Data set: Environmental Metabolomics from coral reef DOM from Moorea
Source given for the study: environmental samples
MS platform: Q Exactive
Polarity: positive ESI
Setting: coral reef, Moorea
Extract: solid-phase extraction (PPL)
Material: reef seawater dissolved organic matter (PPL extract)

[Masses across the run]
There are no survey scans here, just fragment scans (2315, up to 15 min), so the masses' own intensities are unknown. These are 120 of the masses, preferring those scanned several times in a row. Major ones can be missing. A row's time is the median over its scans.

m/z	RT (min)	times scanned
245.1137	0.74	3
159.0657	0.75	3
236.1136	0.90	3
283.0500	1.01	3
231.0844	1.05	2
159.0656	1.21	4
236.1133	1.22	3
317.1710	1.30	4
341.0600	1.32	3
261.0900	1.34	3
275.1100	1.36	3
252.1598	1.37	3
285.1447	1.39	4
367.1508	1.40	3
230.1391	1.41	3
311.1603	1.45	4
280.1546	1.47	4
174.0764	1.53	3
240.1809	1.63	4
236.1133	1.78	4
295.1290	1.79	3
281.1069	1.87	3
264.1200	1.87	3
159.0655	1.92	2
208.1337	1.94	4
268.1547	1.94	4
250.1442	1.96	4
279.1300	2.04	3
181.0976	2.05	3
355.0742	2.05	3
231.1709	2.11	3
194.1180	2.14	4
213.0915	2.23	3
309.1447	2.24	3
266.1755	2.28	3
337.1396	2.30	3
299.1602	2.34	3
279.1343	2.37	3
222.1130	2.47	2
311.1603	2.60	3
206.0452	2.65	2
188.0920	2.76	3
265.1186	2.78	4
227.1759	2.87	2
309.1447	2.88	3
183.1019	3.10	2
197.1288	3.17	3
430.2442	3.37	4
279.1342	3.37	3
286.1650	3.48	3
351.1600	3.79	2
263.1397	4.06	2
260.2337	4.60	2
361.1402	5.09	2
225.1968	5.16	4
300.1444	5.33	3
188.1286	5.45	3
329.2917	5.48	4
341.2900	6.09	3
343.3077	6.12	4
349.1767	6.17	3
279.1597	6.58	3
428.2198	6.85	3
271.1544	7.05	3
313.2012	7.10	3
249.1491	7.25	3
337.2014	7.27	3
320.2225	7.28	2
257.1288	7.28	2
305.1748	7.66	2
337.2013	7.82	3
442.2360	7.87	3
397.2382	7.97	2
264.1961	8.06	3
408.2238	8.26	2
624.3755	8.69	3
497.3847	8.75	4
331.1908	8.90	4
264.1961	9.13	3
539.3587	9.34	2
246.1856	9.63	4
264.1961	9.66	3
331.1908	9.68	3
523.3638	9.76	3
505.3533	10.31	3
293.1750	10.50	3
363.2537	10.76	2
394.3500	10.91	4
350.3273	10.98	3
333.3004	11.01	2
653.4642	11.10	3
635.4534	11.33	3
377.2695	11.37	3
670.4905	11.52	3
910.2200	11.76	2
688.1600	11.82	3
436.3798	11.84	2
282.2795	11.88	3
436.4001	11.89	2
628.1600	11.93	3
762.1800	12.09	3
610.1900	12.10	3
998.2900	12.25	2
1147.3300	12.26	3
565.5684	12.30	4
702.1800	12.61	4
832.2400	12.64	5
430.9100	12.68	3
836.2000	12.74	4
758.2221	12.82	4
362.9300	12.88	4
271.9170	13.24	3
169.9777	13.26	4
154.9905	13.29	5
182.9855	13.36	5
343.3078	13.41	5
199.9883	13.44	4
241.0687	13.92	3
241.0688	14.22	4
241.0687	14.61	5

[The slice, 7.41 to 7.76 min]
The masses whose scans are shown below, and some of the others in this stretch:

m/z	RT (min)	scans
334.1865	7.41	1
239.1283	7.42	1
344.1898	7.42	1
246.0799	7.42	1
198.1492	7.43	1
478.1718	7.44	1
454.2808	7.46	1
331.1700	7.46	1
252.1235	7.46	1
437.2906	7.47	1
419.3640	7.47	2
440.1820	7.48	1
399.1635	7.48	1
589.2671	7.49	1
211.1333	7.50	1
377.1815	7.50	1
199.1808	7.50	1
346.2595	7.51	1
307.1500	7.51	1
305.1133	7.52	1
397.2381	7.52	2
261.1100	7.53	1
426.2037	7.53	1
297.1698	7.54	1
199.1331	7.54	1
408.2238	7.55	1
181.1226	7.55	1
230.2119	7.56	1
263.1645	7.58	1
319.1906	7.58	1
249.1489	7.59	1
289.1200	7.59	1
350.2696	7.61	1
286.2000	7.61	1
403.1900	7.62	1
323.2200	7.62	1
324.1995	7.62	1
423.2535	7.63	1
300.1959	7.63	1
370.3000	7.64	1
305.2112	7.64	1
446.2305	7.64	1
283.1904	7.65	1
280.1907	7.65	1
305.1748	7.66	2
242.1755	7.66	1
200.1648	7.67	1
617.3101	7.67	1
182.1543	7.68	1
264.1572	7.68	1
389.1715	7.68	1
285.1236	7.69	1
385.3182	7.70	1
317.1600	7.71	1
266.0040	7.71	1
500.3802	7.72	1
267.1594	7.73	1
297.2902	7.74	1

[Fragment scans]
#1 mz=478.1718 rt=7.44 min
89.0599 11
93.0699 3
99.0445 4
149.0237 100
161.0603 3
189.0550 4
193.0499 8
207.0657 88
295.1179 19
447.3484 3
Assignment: Ion C23H28NO10+, likely [M+NH4]+ of C23H24O10; structure open. (p = 0.98).
Peak assignments: 295.1179 = C15H19O6+ loss of C8H9NO4; 207.0657 = C11H11O4+; 193.0499 = C10H9O4+; 189.0550 = C11H9O3+; 149.0237 = C8H5O3+; 99.0445 = C5H7O2+; 89.0599 = C4H9O2+

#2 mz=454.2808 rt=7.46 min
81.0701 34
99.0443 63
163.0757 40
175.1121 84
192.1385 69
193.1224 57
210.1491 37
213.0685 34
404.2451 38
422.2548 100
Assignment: Ion formula C24H40NO7+; adduct and structure open. (p = 1.00).
Peak assignments: 422.2548 = C23H36NO6+ loss of CH4O; 404.2451 = C23H34NO5+; 210.1491 = C12H20NO2+; 193.1224 = C12H17O2+; 192.1385 = C12H18NO+; 175.1121 = C12H15O+; 163.0757 = C10H11O2+; 99.0443 = C5H7O2+; 81.0701 = C6H9+

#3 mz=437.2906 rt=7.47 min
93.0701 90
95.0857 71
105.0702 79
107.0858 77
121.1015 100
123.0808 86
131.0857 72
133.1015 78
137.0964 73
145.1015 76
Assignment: Formula C25H40O6 ([M+H]+), rings plus double bonds: 6. No structure assigned.
Peak assignments: 145.1015 = C11H13+; 137.0964 = C9H13O+; 133.1015 = C10H13+; 131.0857 = C10H11+; 123.0808 = C8H11O+; 121.1015 = C9H13+; 107.0858 = C8H11+; 105.0702 = C8H9+; 95.0857 = C7H11+; 93.0701 = C7H9+

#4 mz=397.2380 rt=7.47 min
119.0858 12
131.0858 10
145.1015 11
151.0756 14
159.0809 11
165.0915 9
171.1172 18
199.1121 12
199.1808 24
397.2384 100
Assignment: Ion C25H33O4+, likely [M+H]+ of C25H32O4; structure open. (p = 0.82).
Peak assignments: 397.2384 = C25H33O4+ (precursor); 199.1121 = C14H15O+ loss of C11H18O3; 171.1172 = C13H15+; 165.0915 = C10H13O2+; 159.0809 = C11H11O+; 151.0756 = C9H11O2+; 145.1015 = C11H13+; 131.0858 = C10H11+; 119.0858 = C9H11+

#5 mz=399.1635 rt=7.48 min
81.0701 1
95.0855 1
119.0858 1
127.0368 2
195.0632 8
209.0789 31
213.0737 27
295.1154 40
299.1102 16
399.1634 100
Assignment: Ion C17H28NaO9+, likely [M+Na]+ of C17H28O9; structure open. (p = 0.99). Likely class: Carboxylic acids and derivatives.
Candidates for C17H28O9 [M+Na]+, with the chance of each: COC(=O)CC(C)OC(=O)CC(C)OC(=O)CC(C)OC(=O)CC(C)O (in silico): 0.20; not listed: 0.80
Peak assignments: 399.1634 = C17H28NaO9+ (precursor); 299.1102 = C12H20NaO7+ loss of C5H8O2; 295.1154 = C13H20NaO6+ loss of C4H8O3; 213.0737 = C8H14NaO5+ loss of C9H14O4; 209.0789 = C9H14NaO4+ loss of C8H14O5; 195.0632 = C8H12NaO4+; 127.0368 = C4H8NaO3+

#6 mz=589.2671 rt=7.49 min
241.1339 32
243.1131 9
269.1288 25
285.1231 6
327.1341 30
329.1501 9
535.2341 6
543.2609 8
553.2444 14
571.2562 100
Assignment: Ion C32H37N4O7+, likely [M+H]+ of C32H36N4O7; structure open. (p = 0.97).
Peak assignments: 571.2562 = C32H35N4O6+ loss of H2O; 553.2444 = C32H33N4O5+ loss of 2 H2O; 543.2609 = C31H35N4O5+ loss of CH2O2; 535.2341 = C32H31N4O4+ loss of 3 H2O; 329.1501 = C18H21N2O4+; 327.1341 = C18H19N2O4+; 285.1231 = C16H17N2O3+; 269.1288 = C16H17N2O2+; 243.1131 = C14H15N2O2+; 241.1339 = C15H17N2O+

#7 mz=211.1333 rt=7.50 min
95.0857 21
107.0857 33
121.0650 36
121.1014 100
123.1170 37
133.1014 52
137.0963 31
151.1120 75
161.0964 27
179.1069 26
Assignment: Ion formula C12H19O3+; adduct and structure open. (p = 1.00).
Peak assignments: 179.1069 = C11H15O2+ loss of CH4O; 161.0964 = C11H13O+; 151.1120 = C10H15O+ loss of C2H4O2; 137.0963 = C9H13O+ loss of C3H6O2; 133.1014 = C10H13+ loss of C2H6O3; 123.1170 = C9H15+ loss of C3H4O3; 121.1014 = C9H13+ loss of C3H6O3; 121.0650 = C8H9O+ loss of C4H10O2; 107.0857 = C8H11+ loss of C4H8O3; 95.0857 = C7H11+ loss of C5H8O3

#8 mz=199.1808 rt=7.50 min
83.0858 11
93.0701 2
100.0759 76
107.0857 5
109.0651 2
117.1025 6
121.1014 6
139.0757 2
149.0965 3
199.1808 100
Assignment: Ion C11H23N2O+, likely [M+H]+ of C11H22N2O; structure open. (p = 0.98).
Peak assignments: 199.1808 = C11H23N2O+ (precursor); 121.1014 = C9H13+; 117.1025 = C5H13N2O+ loss of C6H10; 107.0857 = C8H11+; 100.0759 = C5H10NO+ loss of C6H13N; 83.0858 = C6H11+ loss of C5H12N2O

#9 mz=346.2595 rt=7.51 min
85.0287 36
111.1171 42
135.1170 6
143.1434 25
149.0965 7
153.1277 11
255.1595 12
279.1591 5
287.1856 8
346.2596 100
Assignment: Level 3: CAR 11:0;O | C18H35NO5 | [M+H]+. The places of the oxygens and of any double bond are not determined.
Peak assignments: 346.2596 = C18H36NO5+ (precursor); 287.1856 = C15H27O5+ loss of C3H9N; 153.1277 = C10H17O+ loss of C8H19NO4; 149.0965 = C10H13O+; 143.1434 = C9H19O+; 135.1170 = C10H15+; 111.1171 = C8H15+; 85.0287 = C4H5O2+

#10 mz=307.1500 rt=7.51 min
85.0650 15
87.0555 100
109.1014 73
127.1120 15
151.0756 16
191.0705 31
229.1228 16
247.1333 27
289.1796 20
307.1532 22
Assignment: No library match. No formula scored well. Fragments with one fitting formula: 151.0756 C9H11O2+, 127.1120 C8H15O+, 109.1014 C8H13+, 87.0555 C3H7N2O+, 85.0650 C5H9O+.

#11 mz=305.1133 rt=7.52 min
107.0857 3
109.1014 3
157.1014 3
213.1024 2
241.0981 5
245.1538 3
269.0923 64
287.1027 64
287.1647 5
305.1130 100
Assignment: Ion formula probably C15H17N2O5+. (p = 0.61).
Peak assignments: 305.1130 = C15H17N2O5+ (precursor); 287.1027 = C15H15N2O4+ loss of H2O; 269.0923 = C15H13N2O3+ loss of 2 H2O; 241.0981 = C14H13N2O2+ loss of CH2O2 + H2O; 157.1014 = C12H13+ loss of C3H4N2O5; 109.1014 = C8H13+ loss of C7H4N2O5; 107.0857 = C8H11+ loss of C7H6N2O5

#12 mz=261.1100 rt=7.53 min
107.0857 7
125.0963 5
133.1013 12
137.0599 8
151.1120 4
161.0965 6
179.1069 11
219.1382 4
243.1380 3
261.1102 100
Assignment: Ion C13H18NaO4+, likely [M+Na]+ of C13H18O4; structure open. (p = 0.88).
Peak assignments: 261.1102 = C13H18NaO4+ (precursor); 179.1069 = C11H15O2+ loss of C2H3NaO2; 161.0965 = C11H13O+ loss of C2H5NaO3; 151.1120 = C10H15O+ loss of C3H3NaO3; 137.0599 = C8H9O2+ loss of C5H9NaO2; 133.1013 = C10H13+ loss of C3H5NaO4; 125.0963 = C8H13O+ loss of C5H5NaO3; 107.0857 = C8H11+ loss of C5H7NaO4

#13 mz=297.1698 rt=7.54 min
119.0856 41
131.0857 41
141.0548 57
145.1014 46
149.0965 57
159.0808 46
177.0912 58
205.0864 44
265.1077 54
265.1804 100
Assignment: Ion formula probably C16H25O5+. (p = 0.81).
Peak assignments: 177.0912 = C11H13O2+ loss of C5H12O3; 159.0808 = C11H11O+; 149.0965 = C10H13O+ loss of C6H12O4; 145.1014 = C11H13+ loss of C5H12O5; 141.0548 = C7H9O3+ loss of C9H16O2; 131.0857 = C10H11+ loss of C6H14O5; 119.0856 = C9H11+ loss of C7H14O5

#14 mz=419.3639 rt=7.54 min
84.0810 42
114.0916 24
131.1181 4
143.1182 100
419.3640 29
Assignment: Ion C26H47N2O2+, likely [M+H]+ of C26H46N2O2; structure open. (p = 0.76).
Peak assignments: 419.3640 = C26H47N2O2+ (precursor); 143.1182 = C7H15N2O+; 131.1181 = C6H15N2O+; 114.0916 = C6H12NO+; 84.0810 = C5H10N+

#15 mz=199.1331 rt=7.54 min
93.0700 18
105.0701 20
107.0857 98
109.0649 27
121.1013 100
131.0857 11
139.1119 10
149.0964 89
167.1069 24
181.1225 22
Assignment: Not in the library, but it fragments like Methyl jasmonate (CCC=CCC1C(=O)CCC1CC(=O)OC) offset by -26.0157 = -C2H2. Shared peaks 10, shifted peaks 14. That gives C11H18O3 ([M+H]+). Treat the relationship as a lead only.
Peak assignments: 181.1225 = C11H17O2+ loss of H2O; 167.1069 = C10H15O2+ loss of CH4O; 149.0964 = C10H13O+; 139.1119 = C9H15O+ loss of C2H4O2; 131.0857 = C10H11+; 121.1013 = C9H13+ loss of C2H6O3; 109.0649 = C7H9O+ loss of C4H10O2; 107.0857 = C8H11+ loss of C3H8O3; 105.0701 = C8H9+; 93.0700 = C7H9+ loss of C4H10O3

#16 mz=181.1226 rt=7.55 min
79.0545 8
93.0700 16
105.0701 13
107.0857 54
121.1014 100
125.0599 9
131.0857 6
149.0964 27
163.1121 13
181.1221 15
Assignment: Elutes with scan 15, and the two masses fit one molecule, C11H18O3, as [M+H]+ there and [M+H-H2O]+ here. That would make the ion C11H17O2+.
Peak assignments: 181.1221 = C11H17O2+ (precursor); 163.1121 = C11H15O+ loss of H2O; 149.0964 = C10H13O+ loss of CH4O; 131.0857 = C10H11+; 125.0599 = C7H9O2+ loss of C4H8; 121.1014 = C9H13+ loss of C2H4O2; 107.0857 = C8H11+ loss of C3H6O2; 105.0701 = C8H9+ loss of C3H8O2; 93.0700 = C7H9+ loss of C4H8O2; 79.0545 = C6H7+ loss of C5H10O2

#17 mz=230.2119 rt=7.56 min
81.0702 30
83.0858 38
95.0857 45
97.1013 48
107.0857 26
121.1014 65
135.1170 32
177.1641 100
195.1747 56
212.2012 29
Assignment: Ion formula C13H28NO2+; adduct and structure open. (p = 0.99).
Peak assignments: 212.2012 = C13H26NO+ loss of H2O; 195.1747 = C13H23O+ loss of H2O + NH3; 177.1641 = C13H21+ loss of 2 H2O + NH3; 135.1170 = C10H15+; 121.1014 = C9H13+; 107.0857 = C8H11+; 97.1013 = C7H13+ loss of C6H15NO2; 95.0857 = C7H11+; 83.0858 = C6H11+ loss of C7H17NO2; 81.0702 = C6H9+

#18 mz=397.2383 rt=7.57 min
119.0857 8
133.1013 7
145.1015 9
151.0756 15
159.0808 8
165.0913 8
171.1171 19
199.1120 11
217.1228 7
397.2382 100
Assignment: Ion formula C25H33O4+; adduct and structure open. (p = 1.00).
Peak assignments: 397.2382 = C25H33O4+ (precursor); 217.1228 = C14H17O2+ loss of C11H16O2; 199.1120 = C14H15O+ loss of C11H18O3; 171.1171 = C13H15+; 165.0913 = C10H13O2+; 159.0808 = C11H11O+; 151.0756 = C9H11O2+; 145.1015 = C11H13+; 133.1013 = C10H13+; 119.0857 = C9H11+

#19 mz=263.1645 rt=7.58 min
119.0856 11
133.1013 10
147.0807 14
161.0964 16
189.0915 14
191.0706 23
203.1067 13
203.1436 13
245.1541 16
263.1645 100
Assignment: Ion formula C16H23O3+; adduct and structure open. (p = 1.00).
Peak assignments: 263.1645 = C16H23O3+ (precursor); 245.1541 = C16H21O2+ loss of H2O; 203.1436 = C14H19O+ loss of C2H4O2; 203.1067 = C13H15O2+ loss of C3H8O; 191.0706 = C11H11O3+ loss of C5H12; 189.0915 = C12H13O2+ loss of C4H10O; 161.0964 = C11H13O+ loss of C5H10O2; 147.0807 = C10H11O+ loss of C6H12O2; 133.1013 = C10H13+ loss of C6H10O3; 119.0856 = C9H11+ loss of C7H12O3

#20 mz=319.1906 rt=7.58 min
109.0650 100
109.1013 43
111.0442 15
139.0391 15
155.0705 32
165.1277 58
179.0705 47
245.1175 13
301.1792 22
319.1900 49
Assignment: Ion formula C19H27O4+; adduct and structure open. (p = 0.99).
Peak assignments: 319.1900 = C19H27O4+ (precursor); 245.1175 = C15H17O3+ loss of C4H10O; 179.0705 = C10H11O3+ loss of C9H16O; 165.1277 = C11H17O+ loss of C8H10O3; 155.0705 = C8H11O3+ loss of C11H16O; 139.0391 = C7H7O3+ loss of C12H20O; 111.0442 = C6H7O2+; 109.1013 = C8H13+; 109.0650 = C7H9O+

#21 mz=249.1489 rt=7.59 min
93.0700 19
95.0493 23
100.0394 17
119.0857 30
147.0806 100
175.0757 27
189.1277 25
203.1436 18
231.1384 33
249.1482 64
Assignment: Ion C15H21O3+, likely [M+H]+ of C15H20O3; structure open. (p = 0.79).
Peak assignments: 249.1482 = C15H21O3+ (precursor); 231.1384 = C15H19O2+ loss of H2O; 203.1436 = C14H19O+ loss of CH2O2; 189.1277 = C13H17O+ loss of C2H4O2; 175.0757 = C11H11O2+ loss of C4H10O; 147.0806 = C10H11O+ loss of C5H10O2; 119.0857 = C9H11+ loss of C6H10O3; 95.0493 = C6H7O+ loss of C9H14O2; 93.0700 = C7H9+ loss of C8H12O3

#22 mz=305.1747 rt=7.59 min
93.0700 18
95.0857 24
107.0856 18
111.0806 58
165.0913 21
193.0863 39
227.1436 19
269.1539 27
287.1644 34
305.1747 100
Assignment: Ion formula C18H25O4+; adduct and structure open. (p = 1.00).
Peak assignments: 305.1747 = C18H25O4+ (precursor); 287.1644 = C18H23O3+ loss of H2O; 269.1539 = C18H21O2+ loss of 2 H2O; 227.1436 = C16H19O+ loss of C2H6O3; 193.0863 = C11H13O3+ loss of C7H12O; 165.0913 = C10H13O2+ loss of C8H12O2; 111.0806 = C7H11O+ loss of C11H14O3; 107.0856 = C8H11+ loss of C10H14O4; 95.0857 = C7H11+; 93.0700 = C7H9+

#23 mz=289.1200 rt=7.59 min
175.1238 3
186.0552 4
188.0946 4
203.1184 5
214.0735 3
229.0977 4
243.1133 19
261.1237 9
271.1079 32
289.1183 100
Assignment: Ion C15H17N2O4+, likely [M+H]+ of C15H16N2O4; structure open. (p = 0.97).
Peak assignments: 289.1183 = C15H17N2O4+ (precursor); 271.1079 = C15H15N2O3+ loss of H2O; 261.1237 = C14H17N2O3+ loss of CO; 243.1133 = C14H15N2O2+ loss of CH2O2; 229.0977 = C13H13N2O2+ loss of C2H4O2; 203.1184 = C12H15N2O+ loss of C3H2O3; 188.0946 = C11H12N2O+•; 186.0552 = C11H8NO2+ loss of C4H9NO2; 175.1238 = C11H15N2+ loss of C4H2O4

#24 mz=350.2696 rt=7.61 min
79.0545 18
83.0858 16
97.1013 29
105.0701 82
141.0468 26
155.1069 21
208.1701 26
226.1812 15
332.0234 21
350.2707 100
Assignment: Ion formula C21H36NO3+; adduct and structure open. (p = 0.90).
Peak assignments: 350.2707 = C21H36NO3+ (precursor); 226.1812 = C13H24NO2+ loss of C8H12O; 208.1701 = C13H22NO+ loss of C8H14O2; 155.1069 = C9H15O2+ loss of C12H21NO; 105.0701 = C8H9+; 97.1013 = C7H13+; 83.0858 = C6H11+; 79.0545 = C6H7+

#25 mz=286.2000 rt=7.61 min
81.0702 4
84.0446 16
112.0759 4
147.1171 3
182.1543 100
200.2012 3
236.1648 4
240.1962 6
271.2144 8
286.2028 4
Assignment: Ion formula probably C15H28NO4+. (p = 0.78).
Peak assignments: 286.2028 = C15H28NO4+ (precursor); 240.1962 = C14H26NO2+ loss of CH2O2; 182.1543 = C11H20NO+ loss of C4H8O3; 84.0446 = C4H6NO+

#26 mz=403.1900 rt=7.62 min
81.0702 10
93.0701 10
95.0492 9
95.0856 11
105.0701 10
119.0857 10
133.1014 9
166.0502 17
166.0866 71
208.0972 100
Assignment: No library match. Formula candidates: C18H31N2O6S+, score 0.16; C21H28ClN4O2+, score 0.09. Fragments with one fitting formula: 166.0866 C9H12NO2+, 133.1014 C10H13+, 119.0857 C9H11+, 105.0701 C8H9+, 95.0856 C7H11+, 95.0492 C6H7O+, 93.0701 C7H9+, 81.0702 C6H9+.

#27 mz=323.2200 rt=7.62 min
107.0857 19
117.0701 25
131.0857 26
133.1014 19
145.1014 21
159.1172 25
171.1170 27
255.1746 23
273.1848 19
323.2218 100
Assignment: Ion formula probably C19H31O4+. (p = 0.79).
Peak assignments: 323.2218 = C19H31O4+ (precursor); 273.1848 = C18H25O2+; 255.1746 = C18H23O+; 171.1170 = C13H15+; 159.1172 = C12H15+ loss of C7H16O4; 145.1014 = C11H13+ loss of C8H18O4; 133.1014 = C10H13+ loss of C9H18O4; 131.0857 = C10H11+ loss of C9H20O4; 117.0701 = C9H9+; 107.0857 = C8H11+

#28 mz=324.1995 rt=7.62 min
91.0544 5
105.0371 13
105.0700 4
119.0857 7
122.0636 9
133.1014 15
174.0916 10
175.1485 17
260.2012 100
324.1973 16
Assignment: Ion formula C18H30NO2S+; adduct and structure open. (p = 0.97).
Peak assignments: 324.1973 = C18H30NO2S+ (precursor); 260.2012 = C17H26NO+ loss of CH4OS; 175.1485 = C13H19+ loss of C5H11NO2S; 174.0916 = C11H12NO+; 133.1014 = C10H13+ loss of C8H17NO2S; 122.0636 = C4H12NOS+; 119.0857 = C9H11+; 105.0371 = C4H9OS+; 91.0544 = C7H7+

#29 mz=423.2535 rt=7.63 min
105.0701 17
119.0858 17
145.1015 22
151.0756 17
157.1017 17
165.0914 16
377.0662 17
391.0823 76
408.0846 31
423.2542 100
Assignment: Ion formula C27H35O4+; adduct and structure open. (p = 0.97).
Peak assignments: 423.2542 = C27H35O4+ (precursor); 165.0914 = C10H13O2+; 157.1017 = C12H13+; 151.0756 = C9H11O2+; 145.1015 = C11H13+; 119.0858 = C9H11+; 105.0701 = C8H9+

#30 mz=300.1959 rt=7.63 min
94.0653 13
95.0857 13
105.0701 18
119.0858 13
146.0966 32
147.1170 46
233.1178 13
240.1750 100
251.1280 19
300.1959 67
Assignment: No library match. Formula candidates: C19H26NO2+, score 0.44. Mass differences fit C2H4O2 to 240.1750. Fragments with one fitting formula: 147.1170 C11H15+, 146.0966 C10H12N+, 119.0858 C9H11+, 105.0701 C8H9+, 95.0857 C7H11+, 94.0653 C6H8N+.

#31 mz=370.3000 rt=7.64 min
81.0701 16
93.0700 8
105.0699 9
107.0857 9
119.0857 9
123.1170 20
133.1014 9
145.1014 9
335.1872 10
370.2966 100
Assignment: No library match. No formula scored well. Fragments with one fitting formula: 145.1014 C11H13+, 133.1014 C10H13+, 123.1170 C9H15+, 119.0857 C9H11+, 107.0857 C8H11+, 105.0699 C8H9+, 93.0700 C7H9+, 81.0701 C6H9+.

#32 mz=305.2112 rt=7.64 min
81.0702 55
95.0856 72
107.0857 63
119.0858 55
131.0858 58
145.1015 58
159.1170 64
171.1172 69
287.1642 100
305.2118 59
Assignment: Ion formula C19H29O3+; adduct and structure open. (p = 1.00).
Peak assignments: 305.2118 = C19H29O3+ (precursor); 171.1172 = C13H15+ loss of C6H14O3; 159.1170 = C12H15+ loss of C7H14O3; 145.1015 = C11H13+ loss of C8H16O3; 131.0858 = C10H11+ loss of C9H18O3; 119.0858 = C9H11+ loss of C10H18O3; 107.0857 = C8H11+ loss of C11H18O3; 95.0856 = C7H11+; 81.0702 = C6H9+

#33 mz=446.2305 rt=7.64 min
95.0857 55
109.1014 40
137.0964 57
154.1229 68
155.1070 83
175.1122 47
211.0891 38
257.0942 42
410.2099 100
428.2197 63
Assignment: Level 4: C21H36NO7P | [M+H]+.
Peak assignments: 428.2197 = C21H35NO6P+ loss of H2O; 410.2099 = C21H33NO5P+ loss of 2 H2O; 257.0942 = C12H18O4P+ loss of C9H19NO3; 175.1122 = C12H15O+; 155.1070 = C9H15O2+; 154.1229 = C9H16NO+; 137.0964 = C9H13O+; 109.1014 = C8H13+; 95.0857 = C7H11+

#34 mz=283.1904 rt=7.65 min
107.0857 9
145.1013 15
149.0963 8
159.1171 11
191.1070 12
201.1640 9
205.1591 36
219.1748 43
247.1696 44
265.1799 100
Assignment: Ion C16H27O4+, likely [M+H]+ of C16H26O4; structure open. (p = 0.97).
Peak assignments: 265.1799 = C16H25O3+ loss of H2O; 247.1696 = C16H23O2+ loss of 2 H2O; 219.1748 = C15H23O+ loss of CH2O2 + H2O; 205.1591 = C14H21O+ loss of C2H6O3; 201.1640 = C15H21+; 149.0963 = C10H13O+ loss of C6H14O3; 145.1013 = C11H13+; 107.0857 = C8H11+ loss of C8H16O4

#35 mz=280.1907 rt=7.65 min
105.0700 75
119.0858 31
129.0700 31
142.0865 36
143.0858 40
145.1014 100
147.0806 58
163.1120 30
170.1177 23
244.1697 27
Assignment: Ion formula C16H26NO3+; adduct and structure open. (p = 1.00).
Peak assignments: 244.1697 = C16H22NO+ loss of 2 H2O; 170.1177 = C9H16NO2+ loss of C7H10O; 163.1120 = C11H15O+ loss of C5H11NO2; 147.0806 = C10H11O+ loss of C6H15NO2; 145.1014 = C11H13+ loss of C5H13NO3; 143.0858 = C11H11+; 142.0865 = C7H12NO2+ loss of C9H14O; 129.0700 = C10H9+; 119.0858 = C9H11+ loss of C7H15NO3; 105.0700 = C8H9+ loss of C8H17NO3

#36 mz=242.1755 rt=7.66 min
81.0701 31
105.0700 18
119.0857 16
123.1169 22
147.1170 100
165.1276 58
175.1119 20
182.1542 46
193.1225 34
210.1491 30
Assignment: Ion formula C13H24NO3+; adduct and structure open. (p = 1.00). Likely class: Fatty Acyls.
Peak assignments: 210.1491 = C12H20NO2+ loss of CH4O; 193.1225 = C12H17O2+; 182.1542 = C11H20NO+ loss of C2H4O2; 175.1119 = C12H15O+; 165.1276 = C11H17O+ loss of C2H7NO2; 147.1170 = C11H15+; 123.1169 = C9H15+ loss of C4H9NO3; 119.0857 = C9H11+; 105.0700 = C8H9+; 81.0701 = C6H9+ loss of C7H15NO3

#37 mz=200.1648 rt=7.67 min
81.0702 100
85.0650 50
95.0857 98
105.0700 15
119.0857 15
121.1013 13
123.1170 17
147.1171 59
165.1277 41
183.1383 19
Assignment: Ion formula C11H22NO2+; adduct and structure open. (p = 0.96).
Peak assignments: 183.1383 = C11H19O2+ loss of NH3; 165.1277 = C11H17O+ loss of H2O + NH3; 147.1171 = C11H15+ loss of 2 H2O + NH3; 123.1170 = C9H15+ loss of C2H7NO2; 121.1013 = C9H13+; 119.0857 = C9H11+; 105.0700 = C8H9+; 95.0857 = C7H11+ loss of C4H11NO2; 85.0650 = C5H9O+ loss of C6H13NO; 81.0702 = C6H9+ loss of C5H13NO2

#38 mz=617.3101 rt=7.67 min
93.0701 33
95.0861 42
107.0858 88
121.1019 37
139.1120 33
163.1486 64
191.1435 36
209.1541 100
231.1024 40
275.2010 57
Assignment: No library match. Formula candidates: C35H46NaO8+, score 0.13. Fragments with one fitting formula: 163.1486 C12H19+, 139.1120 C9H15O+, 121.1019 C9H13+, 107.0858 C8H11+, 95.0861 C7H11+, 93.0701 C7H9+.

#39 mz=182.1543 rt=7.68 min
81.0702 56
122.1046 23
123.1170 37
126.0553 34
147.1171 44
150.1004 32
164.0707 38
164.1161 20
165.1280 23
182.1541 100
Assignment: Ion formula C11H20NO+; adduct and structure open. (p = 0.96).
Peak assignments: 182.1541 = C11H20NO+ (precursor); 165.1280 = C11H17O+ loss of NH3; 147.1171 = C11H15+ loss of H2O + NH3; 123.1170 = C9H15+ loss of C2H5NO; 81.0702 = C6H9+ loss of C5H11NO

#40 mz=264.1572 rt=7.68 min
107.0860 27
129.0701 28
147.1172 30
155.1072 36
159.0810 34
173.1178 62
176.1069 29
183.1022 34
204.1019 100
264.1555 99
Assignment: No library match. No formula scored well. Fragments with one fitting formula: 173.1178 C9H17O3+, 155.1072 C9H15O2+, 107.0860 C8H11+.

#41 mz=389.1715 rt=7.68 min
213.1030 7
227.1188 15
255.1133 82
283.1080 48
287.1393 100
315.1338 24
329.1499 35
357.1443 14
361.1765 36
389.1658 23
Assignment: Ion C20H25N2O6+, likely [M+H]+ of C20H24N2O6; structure open. (p = 0.90).
Peak assignments: 361.1765 = C19H25N2O5+ loss of CO; 357.1443 = C19H21N2O5+ loss of CH4O; 329.1499 = C18H21N2O4+ loss of C2H4O2; 315.1338 = C17H19N2O4+ loss of C3H6O2; 287.1393 = C16H19N2O3+ loss of C4H6O3; 283.1080 = C16H15N2O3+ loss of C4H10O3; 255.1133 = C15H15N2O2+ loss of C5H10O4; 227.1188 = C14H15N2O+ loss of C6H10O5; 213.1030 = C13H13N2O+ loss of C7H12O5

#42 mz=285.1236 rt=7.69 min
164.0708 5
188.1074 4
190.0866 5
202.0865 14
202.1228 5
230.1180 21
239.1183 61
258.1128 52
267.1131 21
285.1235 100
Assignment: Ion C16H17N2O3+, likely [M+H]+ of C16H16N2O3; structure open. (p = 0.85).
Peak assignments: 285.1235 = C16H17N2O3+ (precursor); 267.1131 = C16H15N2O2+ loss of H2O; 258.1128 = C15H16NO3+ loss of HCN; 239.1183 = C15H15N2O+ loss of CH2O2; 230.1180 = C14H16NO2+ loss of C2HNO; 202.1228 = C13H16NO+ loss of C3HNO2; 202.0865 = C12H12NO2+ loss of C4H5NO; 190.0866 = C11H12NO2+ loss of C5H5NO; 188.1074 = C12H14NO+ loss of C4H3NO2; 164.0708 = C9H10NO2+ loss of C7H7NO

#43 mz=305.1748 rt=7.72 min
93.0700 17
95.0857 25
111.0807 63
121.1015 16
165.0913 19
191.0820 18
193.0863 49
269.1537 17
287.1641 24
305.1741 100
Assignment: Ion formula C18H25O4+; adduct and structure open. (p = 1.00).
Peak assignments: 305.1741 = C18H25O4+ (precursor); 287.1641 = C18H23O3+ loss of H2O; 269.1537 = C18H21O2+ loss of 2 H2O; 193.0863 = C11H13O3+ loss of C7H12O; 165.0913 = C10H13O2+ loss of C8H12O2; 121.1015 = C9H13+ loss of C9H12O4; 111.0807 = C7H11O+ loss of C11H14O3; 95.0857 = C7H11+; 93.0700 = C7H9+

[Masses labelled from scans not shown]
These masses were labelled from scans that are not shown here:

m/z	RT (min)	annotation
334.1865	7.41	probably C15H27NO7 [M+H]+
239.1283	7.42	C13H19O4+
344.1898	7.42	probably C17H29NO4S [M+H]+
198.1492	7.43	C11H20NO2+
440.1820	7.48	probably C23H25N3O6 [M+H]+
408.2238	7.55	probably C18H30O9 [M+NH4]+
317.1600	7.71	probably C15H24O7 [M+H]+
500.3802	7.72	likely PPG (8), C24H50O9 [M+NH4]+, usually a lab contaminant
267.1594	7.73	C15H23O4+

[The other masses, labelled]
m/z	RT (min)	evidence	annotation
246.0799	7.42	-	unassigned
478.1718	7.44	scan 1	probably C23H24O10 [M+NH4]+
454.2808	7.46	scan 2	C24H40NO7+
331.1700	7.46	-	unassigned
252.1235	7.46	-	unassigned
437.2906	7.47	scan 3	probably C25H40O6 [M+H]+
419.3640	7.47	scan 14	probably C26H46N2O2 [M+H]+
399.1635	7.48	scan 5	probably C17H28O9 [M+Na]+
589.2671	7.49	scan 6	probably C32H36N4O7 [M+H]+
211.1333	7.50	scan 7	C12H19O3+
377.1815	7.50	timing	probably [M+H]+ of the molecule that gives 399.1635 (C17H28O9)
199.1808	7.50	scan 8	probably C11H22N2O [M+H]+
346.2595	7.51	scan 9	CAR 11:0;O, C18H35NO5 [M+H]+
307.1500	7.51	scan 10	unassigned
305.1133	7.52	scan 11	tentatively C15H17N2O5+
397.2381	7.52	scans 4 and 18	probably C25H32O4 [M+H]+
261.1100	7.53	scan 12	probably C13H18O4 [M+Na]+
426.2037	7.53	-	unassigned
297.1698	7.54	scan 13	tentatively C16H25O5+
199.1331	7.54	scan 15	probably C11H18O3 [M+H]+
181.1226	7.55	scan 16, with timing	probably [M+H-H2O]+ of the molecule that gives 199.1331 (C11H18O3)
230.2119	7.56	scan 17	C13H28NO2+
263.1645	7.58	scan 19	C16H23O3+
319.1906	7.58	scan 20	C19H27O4+
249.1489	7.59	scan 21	probably C15H20O3 [M+H]+
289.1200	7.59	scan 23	probably C15H16N2O4 [M+H]+
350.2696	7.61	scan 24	C21H36NO3+
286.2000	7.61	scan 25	tentatively C15H28NO4+
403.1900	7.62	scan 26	unassigned
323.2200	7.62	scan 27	tentatively C19H31O4+
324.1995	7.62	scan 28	C18H30NO2S+
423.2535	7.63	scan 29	C27H35O4+
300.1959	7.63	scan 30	unassigned
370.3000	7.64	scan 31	unassigned
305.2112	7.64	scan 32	C19H29O3+
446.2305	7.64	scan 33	probably C21H36NO7P [M+H]+
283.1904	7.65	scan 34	probably C16H26O4 [M+H]+
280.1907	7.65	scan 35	C16H26NO3+
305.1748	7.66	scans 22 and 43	C18H25O4+
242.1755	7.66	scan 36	C13H24NO3+
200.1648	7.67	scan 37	C11H22NO2+
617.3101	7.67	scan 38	unassigned
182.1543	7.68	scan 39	C11H20NO+
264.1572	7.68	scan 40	unassigned
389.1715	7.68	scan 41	probably C20H24N2O6 [M+H]+
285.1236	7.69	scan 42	probably C16H16N2O3 [M+H]+
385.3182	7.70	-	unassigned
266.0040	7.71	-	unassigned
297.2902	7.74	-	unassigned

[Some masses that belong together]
- At 7.48 min, 2 masses probably come from one molecule, C17H28O9: 399.1635 [M+Na]+ and 377.1815 [M+H]+.
- At 7.54 min, 2 masses probably come from one molecule, C11H18O3: 199.1331 [M+H]+ and 181.1226 [M+H-H2O]+.